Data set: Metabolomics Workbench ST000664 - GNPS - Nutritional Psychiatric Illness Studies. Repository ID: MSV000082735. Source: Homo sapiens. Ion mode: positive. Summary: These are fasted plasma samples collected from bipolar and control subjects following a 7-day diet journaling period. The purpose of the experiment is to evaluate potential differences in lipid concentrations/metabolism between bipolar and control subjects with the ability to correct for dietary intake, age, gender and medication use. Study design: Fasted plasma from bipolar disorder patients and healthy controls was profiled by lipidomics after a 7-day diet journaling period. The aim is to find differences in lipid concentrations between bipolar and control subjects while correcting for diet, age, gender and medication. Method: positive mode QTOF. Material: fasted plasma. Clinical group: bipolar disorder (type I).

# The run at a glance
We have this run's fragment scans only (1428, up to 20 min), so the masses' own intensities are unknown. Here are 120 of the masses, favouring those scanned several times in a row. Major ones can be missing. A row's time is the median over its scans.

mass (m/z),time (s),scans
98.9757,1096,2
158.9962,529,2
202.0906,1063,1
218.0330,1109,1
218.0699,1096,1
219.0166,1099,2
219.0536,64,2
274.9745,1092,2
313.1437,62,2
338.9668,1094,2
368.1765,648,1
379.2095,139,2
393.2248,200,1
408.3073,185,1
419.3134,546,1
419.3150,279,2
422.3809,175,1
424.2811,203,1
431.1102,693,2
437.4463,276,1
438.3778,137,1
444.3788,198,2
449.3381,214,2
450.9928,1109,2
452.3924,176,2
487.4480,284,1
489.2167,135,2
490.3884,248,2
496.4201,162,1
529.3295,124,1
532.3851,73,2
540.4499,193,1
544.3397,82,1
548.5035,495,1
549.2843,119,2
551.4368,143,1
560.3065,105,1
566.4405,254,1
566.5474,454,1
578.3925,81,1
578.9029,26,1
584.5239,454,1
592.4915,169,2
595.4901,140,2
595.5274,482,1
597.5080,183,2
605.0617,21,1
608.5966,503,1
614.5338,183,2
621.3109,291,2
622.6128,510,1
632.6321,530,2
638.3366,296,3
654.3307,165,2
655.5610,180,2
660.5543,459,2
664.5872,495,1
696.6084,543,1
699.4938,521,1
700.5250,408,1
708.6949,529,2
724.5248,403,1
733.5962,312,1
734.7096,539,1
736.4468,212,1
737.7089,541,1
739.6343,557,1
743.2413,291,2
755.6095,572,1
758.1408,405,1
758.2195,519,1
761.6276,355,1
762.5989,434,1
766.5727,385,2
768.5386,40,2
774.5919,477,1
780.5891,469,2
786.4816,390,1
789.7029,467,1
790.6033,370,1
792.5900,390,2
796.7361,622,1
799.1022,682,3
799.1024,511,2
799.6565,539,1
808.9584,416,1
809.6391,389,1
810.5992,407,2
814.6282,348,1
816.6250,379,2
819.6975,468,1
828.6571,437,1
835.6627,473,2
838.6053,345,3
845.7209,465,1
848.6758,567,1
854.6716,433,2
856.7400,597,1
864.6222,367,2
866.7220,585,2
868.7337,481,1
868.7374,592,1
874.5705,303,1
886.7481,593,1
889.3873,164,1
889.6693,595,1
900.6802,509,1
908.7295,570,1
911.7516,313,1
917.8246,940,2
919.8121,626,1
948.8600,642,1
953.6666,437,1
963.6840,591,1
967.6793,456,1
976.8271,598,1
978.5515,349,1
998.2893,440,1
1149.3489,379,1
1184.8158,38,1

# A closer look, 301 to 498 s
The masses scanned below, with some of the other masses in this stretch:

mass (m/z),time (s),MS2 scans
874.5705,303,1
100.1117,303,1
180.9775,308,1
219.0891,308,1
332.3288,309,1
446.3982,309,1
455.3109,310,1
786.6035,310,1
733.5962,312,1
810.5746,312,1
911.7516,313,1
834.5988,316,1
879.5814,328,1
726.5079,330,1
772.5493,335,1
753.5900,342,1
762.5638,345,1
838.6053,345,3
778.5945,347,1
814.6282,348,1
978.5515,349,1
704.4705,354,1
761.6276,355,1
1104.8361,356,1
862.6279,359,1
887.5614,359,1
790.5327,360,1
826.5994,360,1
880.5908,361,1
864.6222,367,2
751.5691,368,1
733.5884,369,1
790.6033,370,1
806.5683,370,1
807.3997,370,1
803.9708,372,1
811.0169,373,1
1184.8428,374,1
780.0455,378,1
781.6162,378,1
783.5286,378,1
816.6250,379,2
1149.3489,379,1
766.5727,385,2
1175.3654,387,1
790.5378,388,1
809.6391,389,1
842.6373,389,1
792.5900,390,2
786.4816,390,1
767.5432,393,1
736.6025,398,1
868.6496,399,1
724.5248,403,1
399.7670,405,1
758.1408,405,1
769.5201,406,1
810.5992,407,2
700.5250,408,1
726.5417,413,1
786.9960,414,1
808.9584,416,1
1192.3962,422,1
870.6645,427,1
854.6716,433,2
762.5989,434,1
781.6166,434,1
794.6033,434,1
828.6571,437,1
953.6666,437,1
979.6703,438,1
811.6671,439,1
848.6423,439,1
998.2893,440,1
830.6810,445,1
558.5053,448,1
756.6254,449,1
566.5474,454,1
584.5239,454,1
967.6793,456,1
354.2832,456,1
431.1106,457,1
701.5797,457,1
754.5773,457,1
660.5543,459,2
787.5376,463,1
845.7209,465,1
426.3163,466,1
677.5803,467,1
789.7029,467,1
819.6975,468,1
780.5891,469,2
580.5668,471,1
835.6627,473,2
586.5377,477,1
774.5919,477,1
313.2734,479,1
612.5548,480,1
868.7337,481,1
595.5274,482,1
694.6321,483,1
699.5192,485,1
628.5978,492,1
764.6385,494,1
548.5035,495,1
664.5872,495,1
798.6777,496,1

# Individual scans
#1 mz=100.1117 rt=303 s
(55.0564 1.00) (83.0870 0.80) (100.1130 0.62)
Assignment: Ion formula probably C6H14N+. A better scan would help confirm this.

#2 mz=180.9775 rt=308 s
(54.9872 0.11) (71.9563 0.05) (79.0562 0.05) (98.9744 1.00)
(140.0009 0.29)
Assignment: Likely inorganic or metal-containing ion. Estimated probability 0.80.

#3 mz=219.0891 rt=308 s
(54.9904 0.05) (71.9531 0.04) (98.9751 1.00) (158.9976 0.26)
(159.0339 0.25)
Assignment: Likely metal adduct ion. Estimated probability 0.71.

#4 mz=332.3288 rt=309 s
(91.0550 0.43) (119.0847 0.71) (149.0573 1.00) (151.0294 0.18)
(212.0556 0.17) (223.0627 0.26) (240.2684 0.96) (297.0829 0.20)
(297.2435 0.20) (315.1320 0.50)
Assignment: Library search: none. No formula scored well. Fragments with one fitting formula: 91.0550 C7H7+. Often a marker: 91.0550 (benzyl or tropylium); isomers are possible.

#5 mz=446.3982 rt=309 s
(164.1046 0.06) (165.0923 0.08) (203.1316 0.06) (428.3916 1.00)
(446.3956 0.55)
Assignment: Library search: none. Formula candidates: C29H52NO2+ 0.84. If right, neutral C29H51NO2, [M+H]+. Under C29H52NO2+: fragment formulas: 428.3916 C29H50NO+, 165.0923 C10H13O2+.

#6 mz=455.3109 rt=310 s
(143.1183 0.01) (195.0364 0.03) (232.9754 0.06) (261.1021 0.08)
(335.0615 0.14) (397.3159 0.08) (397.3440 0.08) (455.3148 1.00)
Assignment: Ion formula probably C27H44NaO4+. Another ion of the same compound would help confirm this.

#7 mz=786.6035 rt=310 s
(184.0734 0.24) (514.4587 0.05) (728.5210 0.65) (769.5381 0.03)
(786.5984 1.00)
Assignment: Ion formula probably C44H85NO8P+. Estimated probability 0.82. Likely class: Glycerophospholipids.
Fragment ions:
- m/z 786.5984 C44H85NO8P+ precursor
- m/z 728.5210 C40H75NO8P+ (loss of C4H10)
- m/z 184.0734 C5H15NO4P+

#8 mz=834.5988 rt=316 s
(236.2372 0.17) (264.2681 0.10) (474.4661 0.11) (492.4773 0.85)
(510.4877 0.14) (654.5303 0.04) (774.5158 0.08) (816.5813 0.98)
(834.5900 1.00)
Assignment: Tentatively the lipid Hex2Cer 32:1;O2 (C44H83NO13, [M+H]+). Estimated probability 0.57.
Fragment ions:
- m/z 834.5900 C44H84NO13+ precursor
- m/z 816.5813 C44H82NO12+ (loss of H2O)
- m/z 654.5303 C38H72NO7+
- m/z 510.4877 C32H64NO3+
- m/z 492.4773 C32H62NO2+
- m/z 474.4661 C32H60NO+
- m/z 264.2681 C18H34N+
- m/z 236.2372 C16H30N+

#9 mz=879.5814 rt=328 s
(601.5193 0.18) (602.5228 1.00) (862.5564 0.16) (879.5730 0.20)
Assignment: Likely the lipid PI 36:3 (C45H81O13P, [M+NH4]+). The selected precursor is its M+1 isotope peak. Estimated probability 0.76.

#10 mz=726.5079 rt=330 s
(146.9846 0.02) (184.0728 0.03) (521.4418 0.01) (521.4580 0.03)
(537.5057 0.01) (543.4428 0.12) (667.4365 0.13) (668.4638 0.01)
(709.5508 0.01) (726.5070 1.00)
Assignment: Ion formula C38H74NNaO8P+; adduct and structure open. Estimated probability 0.98. Likely class: Glycerophospholipids.
Fragment ions:
- m/z 726.5070 C38H74NNaO8P+ precursor
- m/z 543.4428 C35H59O4+
- m/z 146.9846 C4H4O4P+

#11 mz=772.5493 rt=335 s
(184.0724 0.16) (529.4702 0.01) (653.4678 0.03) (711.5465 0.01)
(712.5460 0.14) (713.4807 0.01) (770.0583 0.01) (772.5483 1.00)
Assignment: Tentatively the lipid PC 34:3;O (C42H78NO9P, [M+H]+). Another ion of the same compound would help confirm this. Estimated probability 0.65.
Fragment ions:
- m/z 772.5483 C42H79NO9P+ precursor
- m/z 713.4807 C39H70O9P+ (loss of C3H9N)
- m/z 653.4678 C41H66O4P+
- m/z 184.0724 C5H15NO4P+

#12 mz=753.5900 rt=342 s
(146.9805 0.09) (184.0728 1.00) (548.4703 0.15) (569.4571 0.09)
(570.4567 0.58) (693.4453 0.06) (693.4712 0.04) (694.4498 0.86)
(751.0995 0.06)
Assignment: Likely formula C43H81N2O6P ([M+H]+, ion C43H82N2O6P+).

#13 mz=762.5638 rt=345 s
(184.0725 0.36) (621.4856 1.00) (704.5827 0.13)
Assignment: Tentatively the lipid PS O-35:1 (C41H80NO9P, [M+H]+). Estimated probability 0.64.
Fragment ions:
- m/z 621.4856 C34H70O7P+
- m/z 184.0725 C5H15NO4P+

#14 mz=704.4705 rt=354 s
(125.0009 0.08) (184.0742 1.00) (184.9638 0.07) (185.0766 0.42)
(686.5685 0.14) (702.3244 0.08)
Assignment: Tentatively the lipid LPC 32:8 (C40H66NO7P, [M+H]+). Estimated probability 0.55.
Fragment ions:
- m/z 184.0742 C5H15NO4P+
- m/z 125.0009 C2H6O4P+

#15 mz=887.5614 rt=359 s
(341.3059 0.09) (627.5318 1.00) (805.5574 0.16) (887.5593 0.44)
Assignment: Tentatively the lipid PI 38:4 (C47H83O13P, [M+H]+). Estimated probability 0.59.
Fragment ions:
- m/z 887.5593 C47H84O13P+ precursor
- m/z 805.5574 C43H82O11P+ (loss of C4H2O2)
- m/z 627.5318 C41H71O4+
- m/z 341.3059 C21H41O3+

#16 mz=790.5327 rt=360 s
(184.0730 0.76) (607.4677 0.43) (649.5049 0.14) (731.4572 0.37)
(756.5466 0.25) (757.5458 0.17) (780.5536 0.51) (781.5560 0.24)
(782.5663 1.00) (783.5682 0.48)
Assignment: Ion formula probably C43H78NNaO8P+. A better scan would help confirm this.

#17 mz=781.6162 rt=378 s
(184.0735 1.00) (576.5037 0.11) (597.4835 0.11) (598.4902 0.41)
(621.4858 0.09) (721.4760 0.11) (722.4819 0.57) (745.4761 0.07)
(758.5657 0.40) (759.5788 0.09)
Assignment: [M+H]+ of SM 40:4;O2, C45H85N2O6P.

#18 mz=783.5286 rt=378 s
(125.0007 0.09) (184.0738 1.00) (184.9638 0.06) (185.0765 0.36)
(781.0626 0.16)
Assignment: Likely the lipid PC 34:6;O (C42H72NO9P, [M+NH4]+). Estimated probability 0.74.
Fragment ions:
- m/z 184.0738 C5H15NO4P+
- m/z 125.0007 C2H6O4P+

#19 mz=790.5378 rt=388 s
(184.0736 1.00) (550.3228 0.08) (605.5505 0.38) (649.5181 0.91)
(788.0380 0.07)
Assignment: Ion formula probably C45H77NO8P+. Estimated probability 0.89. Likely class: Glycerophospholipids.
Fragment ions:
- m/z 605.5505 C39H73O4+
- m/z 184.0736 C5H15NO4P+

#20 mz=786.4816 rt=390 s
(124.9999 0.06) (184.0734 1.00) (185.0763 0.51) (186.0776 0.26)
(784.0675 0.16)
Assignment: Likely the lipid PE O-38:7 (C43H74NO7P, [M+K]+). Another ion of the same compound would help confirm this. Estimated probability 0.89.

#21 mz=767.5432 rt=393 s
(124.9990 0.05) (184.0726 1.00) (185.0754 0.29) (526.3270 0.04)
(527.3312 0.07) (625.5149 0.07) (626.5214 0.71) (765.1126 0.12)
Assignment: Ion formula probably C43H77NO8P+. The selected precursor is its M+1 isotope peak. Estimated probability 0.77.

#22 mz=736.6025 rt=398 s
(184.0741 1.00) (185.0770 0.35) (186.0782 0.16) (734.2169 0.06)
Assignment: Tentatively the lipid SM 35:0;O3 (C40H83N2O7P, [M+H]+). The selected precursor is its M+1 isotope peak. Estimated probability 0.61.

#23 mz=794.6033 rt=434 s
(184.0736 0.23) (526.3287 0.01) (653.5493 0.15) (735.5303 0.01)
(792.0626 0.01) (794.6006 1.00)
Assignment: Likely the lipid PC O-38:5 (C46H84NO7P, [M+H]+). Estimated probability 0.83.
Fragment ions:
- m/z 794.6006 C46H85NO7P+ precursor
- m/z 735.5303 C43H76O7P+ (loss of C3H9N)
- m/z 526.3287 C28H49NO6P+
- m/z 184.0736 C5H15NO4P+

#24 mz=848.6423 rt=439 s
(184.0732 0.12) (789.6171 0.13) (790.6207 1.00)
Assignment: Tentatively the lipid PC O-42:7 (C50H88NO7P, [M+H]+). The selected precursor is its M+2 isotope peak. Estimated probability 0.52.

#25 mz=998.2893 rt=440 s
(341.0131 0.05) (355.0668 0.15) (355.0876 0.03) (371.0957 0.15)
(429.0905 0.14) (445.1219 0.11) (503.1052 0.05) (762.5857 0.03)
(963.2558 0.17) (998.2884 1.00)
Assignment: Likely siloxane background ion. Estimated probability 0.95.

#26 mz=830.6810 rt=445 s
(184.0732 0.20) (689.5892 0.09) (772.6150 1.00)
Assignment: Ion formula probably C47H94N2O7P+. The selected precursor is its M+1 isotope peak. Estimated probability 0.53.

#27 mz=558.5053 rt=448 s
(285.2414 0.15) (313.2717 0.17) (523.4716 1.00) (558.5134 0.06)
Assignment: Ion formula probably C33H68NO5+.
Fragment ions:
- m/z 558.5134 C33H68NO5+ precursor
- m/z 523.4716 C33H63O4+ (loss of H2O + NH3)
- m/z 285.2414 C17H33O3+

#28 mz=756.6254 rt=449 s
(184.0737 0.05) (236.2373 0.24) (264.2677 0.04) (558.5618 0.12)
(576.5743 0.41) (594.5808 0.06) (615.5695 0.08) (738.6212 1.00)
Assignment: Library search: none. Formula candidates: C44H87NO6P+ 0.56. Under C44H87NO6P+: assigned ions: 738.6212 C44H85NO5P+, 615.5695 C41H75O3+, 594.5808 C38H76NO3+, 576.5743 C38H74NO2+, 558.5618 C38H72NO+, 264.2677 C18H34N+, 236.2373 C16H30N+, 184.0737 C5H15NO4P+.

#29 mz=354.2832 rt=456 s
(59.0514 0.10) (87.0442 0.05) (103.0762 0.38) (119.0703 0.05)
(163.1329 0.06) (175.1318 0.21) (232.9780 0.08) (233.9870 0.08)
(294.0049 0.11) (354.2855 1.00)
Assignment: Likely formula C17H36O6 ([M+NH4]+, ion C17H40NO6+). A better scan would help confirm this. Estimated probability 0.73.
Fragment ions:
- m/z 354.2855 C17H40NO6+ precursor
- m/z 175.1318 C9H19O3+
- m/z 163.1329 C8H19O3+
- m/z 119.0703 C5H11O3+
- m/z 103.0762 C5H11O2+
- m/z 87.0442 C4H7O2+
Chance of each structure for C17H36O6 [M+NH4]+:
- CCCCOCCOCCOCOCCOCCOCCCC: 0.13
- none of these: 0.87

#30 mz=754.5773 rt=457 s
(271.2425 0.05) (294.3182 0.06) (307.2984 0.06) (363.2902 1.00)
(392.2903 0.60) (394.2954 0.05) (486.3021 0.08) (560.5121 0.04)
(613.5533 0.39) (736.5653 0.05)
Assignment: Tentatively the lipid PE O-38:4 (C43H80NO7P, [M+H]+). Estimated probability 0.59.
Fragment ions:
- m/z 736.5653 C43H79NO6P+ (loss of H2O)
- m/z 613.5533 C41H73O3+
- m/z 392.2903 C20H43NO4P+
- m/z 363.2902 C23H39O3+
- m/z 307.2984 C21H39O+
- m/z 271.2425 C20H31+

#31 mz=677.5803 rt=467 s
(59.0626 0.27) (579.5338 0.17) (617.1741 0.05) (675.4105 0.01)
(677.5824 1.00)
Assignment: Ion formula probably C41H77N2O5+. Another ion of the same compound would help confirm this.

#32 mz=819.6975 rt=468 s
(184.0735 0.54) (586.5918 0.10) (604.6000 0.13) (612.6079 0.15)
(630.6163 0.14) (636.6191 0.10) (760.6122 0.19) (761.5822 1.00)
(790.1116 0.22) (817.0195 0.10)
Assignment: Ion formula probably C46H96N2O7P+.

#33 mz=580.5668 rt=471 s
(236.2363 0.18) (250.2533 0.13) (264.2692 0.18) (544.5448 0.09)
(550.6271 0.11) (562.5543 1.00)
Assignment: Tentatively the lipid Cer 37:1;O2 (C37H73NO3, [M+H]+). Estimated probability 0.67.
Fragment ions:
- m/z 562.5543 C37H72NO2+ (loss of H2O)
- m/z 544.5448 C37H70NO+ (loss of 2 H2O)
- m/z 264.2692 C18H34N+
- m/z 250.2533 C17H32N+
- m/z 236.2363 C16H30N+

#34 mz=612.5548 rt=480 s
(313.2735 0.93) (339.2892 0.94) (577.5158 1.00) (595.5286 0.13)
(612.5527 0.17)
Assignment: The fragments point to diacylglycerol: DG 16:0_18:1, C37H70O5, [M+NH4]+.
Fragment ions:
- m/z 612.5527 C37H74NO5+ precursor
- m/z 595.5286 C37H71O5+ (loss of NH3)
- m/z 577.5158 C37H69O4+ (loss of H2O + NH3)
- m/z 339.2892 C21H39O3+
- m/z 313.2735 C19H37O3+

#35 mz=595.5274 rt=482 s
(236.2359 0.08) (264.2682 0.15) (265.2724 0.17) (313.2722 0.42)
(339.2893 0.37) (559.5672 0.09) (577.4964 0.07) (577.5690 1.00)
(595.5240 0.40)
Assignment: Comes out with scan 34, and together they fit one molecule, C37H70O5, as [M+NH4]+ there and [M+H]+ here. The ion is then C37H71O5+.

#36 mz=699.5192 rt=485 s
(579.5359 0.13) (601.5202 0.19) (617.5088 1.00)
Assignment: Likely inorganic or metal-containing ion. Estimated probability 0.80.

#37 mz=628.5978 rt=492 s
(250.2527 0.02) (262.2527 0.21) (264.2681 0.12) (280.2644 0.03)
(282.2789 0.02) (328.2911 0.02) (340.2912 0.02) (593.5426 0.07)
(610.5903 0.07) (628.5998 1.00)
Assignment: Tentatively the lipid Cer 42:3;O2 (C42H79NO3, [M+H-H2O]+). Estimated probability 0.61.
Fragment ions:
- m/z 628.5998 C42H78NO2+ precursor
- m/z 610.5903 C42H76NO+ (loss of H2O)
- m/z 282.2789 C18H36NO+
- m/z 280.2644 C18H34NO+
- m/z 264.2681 C18H34N+
- m/z 262.2527 C18H32N+
- m/z 250.2527 C17H32N+

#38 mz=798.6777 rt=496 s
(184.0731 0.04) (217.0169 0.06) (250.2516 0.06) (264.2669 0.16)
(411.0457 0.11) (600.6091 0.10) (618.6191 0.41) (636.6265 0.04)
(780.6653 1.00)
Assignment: Ion formula C47H92NO8+; adduct and structure open.

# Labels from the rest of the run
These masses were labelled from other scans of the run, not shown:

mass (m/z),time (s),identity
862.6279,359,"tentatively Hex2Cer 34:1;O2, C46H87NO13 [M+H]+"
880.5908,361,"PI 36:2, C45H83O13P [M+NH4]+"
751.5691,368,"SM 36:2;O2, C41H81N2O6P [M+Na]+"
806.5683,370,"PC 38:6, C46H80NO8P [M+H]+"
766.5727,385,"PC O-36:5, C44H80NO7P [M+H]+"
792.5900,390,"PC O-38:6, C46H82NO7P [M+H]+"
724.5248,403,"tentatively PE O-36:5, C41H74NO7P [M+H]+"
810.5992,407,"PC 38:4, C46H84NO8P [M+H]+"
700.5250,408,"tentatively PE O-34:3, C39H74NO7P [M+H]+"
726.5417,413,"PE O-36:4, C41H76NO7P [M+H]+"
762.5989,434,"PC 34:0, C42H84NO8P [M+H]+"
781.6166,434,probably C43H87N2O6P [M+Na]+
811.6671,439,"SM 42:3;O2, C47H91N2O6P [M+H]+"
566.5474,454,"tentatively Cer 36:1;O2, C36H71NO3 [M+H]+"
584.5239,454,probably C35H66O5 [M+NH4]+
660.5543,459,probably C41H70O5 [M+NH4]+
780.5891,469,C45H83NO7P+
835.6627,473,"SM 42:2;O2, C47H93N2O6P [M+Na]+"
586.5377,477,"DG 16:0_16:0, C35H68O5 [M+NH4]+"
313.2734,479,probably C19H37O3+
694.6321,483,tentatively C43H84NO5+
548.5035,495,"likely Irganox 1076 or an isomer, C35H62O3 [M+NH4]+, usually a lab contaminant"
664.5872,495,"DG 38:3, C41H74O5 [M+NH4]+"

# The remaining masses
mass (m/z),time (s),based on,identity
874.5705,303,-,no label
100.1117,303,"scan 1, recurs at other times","tentatively C6H14N+ (perhaps background, or a peak's tail)"
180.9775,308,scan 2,probably an inorganic or metal-containing ion
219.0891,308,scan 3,probably a metal adduct ion
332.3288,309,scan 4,no label
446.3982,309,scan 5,no label
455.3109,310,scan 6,tentatively C27H44NaO4+
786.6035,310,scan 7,tentatively C44H85NO8P+
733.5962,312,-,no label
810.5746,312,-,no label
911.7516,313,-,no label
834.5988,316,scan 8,"tentatively Hex2Cer 32:1;O2, C44H83NO13 [M+H]+"
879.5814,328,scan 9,perhaps an isotope peak of C45H85NO13P+
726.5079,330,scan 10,C38H74NNaO8P+
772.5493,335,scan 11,"tentatively PC 34:3;O, C42H78NO9P [M+H]+"
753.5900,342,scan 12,probably C43H81N2O6P [M+H]+
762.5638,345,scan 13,"tentatively PS O-35:1, C41H80NO9P [M+H]+"
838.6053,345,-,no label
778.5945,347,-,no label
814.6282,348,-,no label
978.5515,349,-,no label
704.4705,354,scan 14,"tentatively LPC 32:8, C40H66NO7P [M+H]+"
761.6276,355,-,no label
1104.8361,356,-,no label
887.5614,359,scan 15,"tentatively PI 38:4, C47H83O13P [M+H]+"
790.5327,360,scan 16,tentatively C43H78NNaO8P+
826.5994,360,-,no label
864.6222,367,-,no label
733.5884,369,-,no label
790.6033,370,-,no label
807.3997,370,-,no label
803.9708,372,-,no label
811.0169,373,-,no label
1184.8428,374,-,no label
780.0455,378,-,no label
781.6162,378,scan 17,"likely SM 40:4;O2, C45H85N2O6P [M+H]+"
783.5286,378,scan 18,"likely PC 34:6;O, C42H72NO9P [M+NH4]+"
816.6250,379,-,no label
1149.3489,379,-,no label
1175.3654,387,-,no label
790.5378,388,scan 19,tentatively C45H77NO8P+
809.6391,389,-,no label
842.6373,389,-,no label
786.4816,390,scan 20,"likely PE O-38:7, C43H74NO7P [M+K]+"
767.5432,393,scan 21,perhaps an isotope peak of C43H77NO8P+
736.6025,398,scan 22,perhaps an isotope peak of C40H84N2O7P+
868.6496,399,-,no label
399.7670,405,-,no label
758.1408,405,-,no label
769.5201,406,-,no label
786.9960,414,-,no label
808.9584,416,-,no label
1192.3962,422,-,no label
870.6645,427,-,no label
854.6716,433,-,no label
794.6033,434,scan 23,"likely PC O-38:5, C46H84NO7P [M+H]+"
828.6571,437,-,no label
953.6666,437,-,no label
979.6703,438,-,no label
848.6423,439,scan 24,perhaps an isotope peak of C50H89NO7P+
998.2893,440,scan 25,probably a siloxane background ion
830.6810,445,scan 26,perhaps an isotope peak of C47H94N2O7P+
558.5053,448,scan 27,tentatively C33H68NO5+
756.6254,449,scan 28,no label
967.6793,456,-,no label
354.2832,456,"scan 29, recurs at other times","probably C17H36O6 [M+NH4]+ (perhaps background, or a peak's tail)"
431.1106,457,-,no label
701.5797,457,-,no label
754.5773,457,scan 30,"tentatively PE O-38:4, C43H80NO7P [M+H]+"
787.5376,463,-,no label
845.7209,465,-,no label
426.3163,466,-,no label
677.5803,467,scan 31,tentatively C41H77N2O5+
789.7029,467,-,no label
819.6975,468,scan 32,tentatively C46H96N2O7P+
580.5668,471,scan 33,"tentatively Cer 37:1;O2, C37H73NO3 [M+H]+"
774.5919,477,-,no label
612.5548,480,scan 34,"DG 16:0_18:1, C37H70O5 [M+NH4]+"
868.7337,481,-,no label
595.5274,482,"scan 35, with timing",probably [M+H]+ of the molecule that gives 612.5548 (DG 16:0_18:1)
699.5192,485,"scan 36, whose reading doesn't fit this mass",no label
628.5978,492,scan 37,"tentatively Cer 42:3;O2, C42H79NO3 [M+H-H2O]+"
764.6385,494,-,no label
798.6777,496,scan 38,probably C47H92NO8+

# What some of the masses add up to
- At 480 s, 2 masses probably come from one molecule, DG 16:0_18:1 (C37H70O5): 612.5548 [M+NH4]+ and 595.5274 [M+H]+.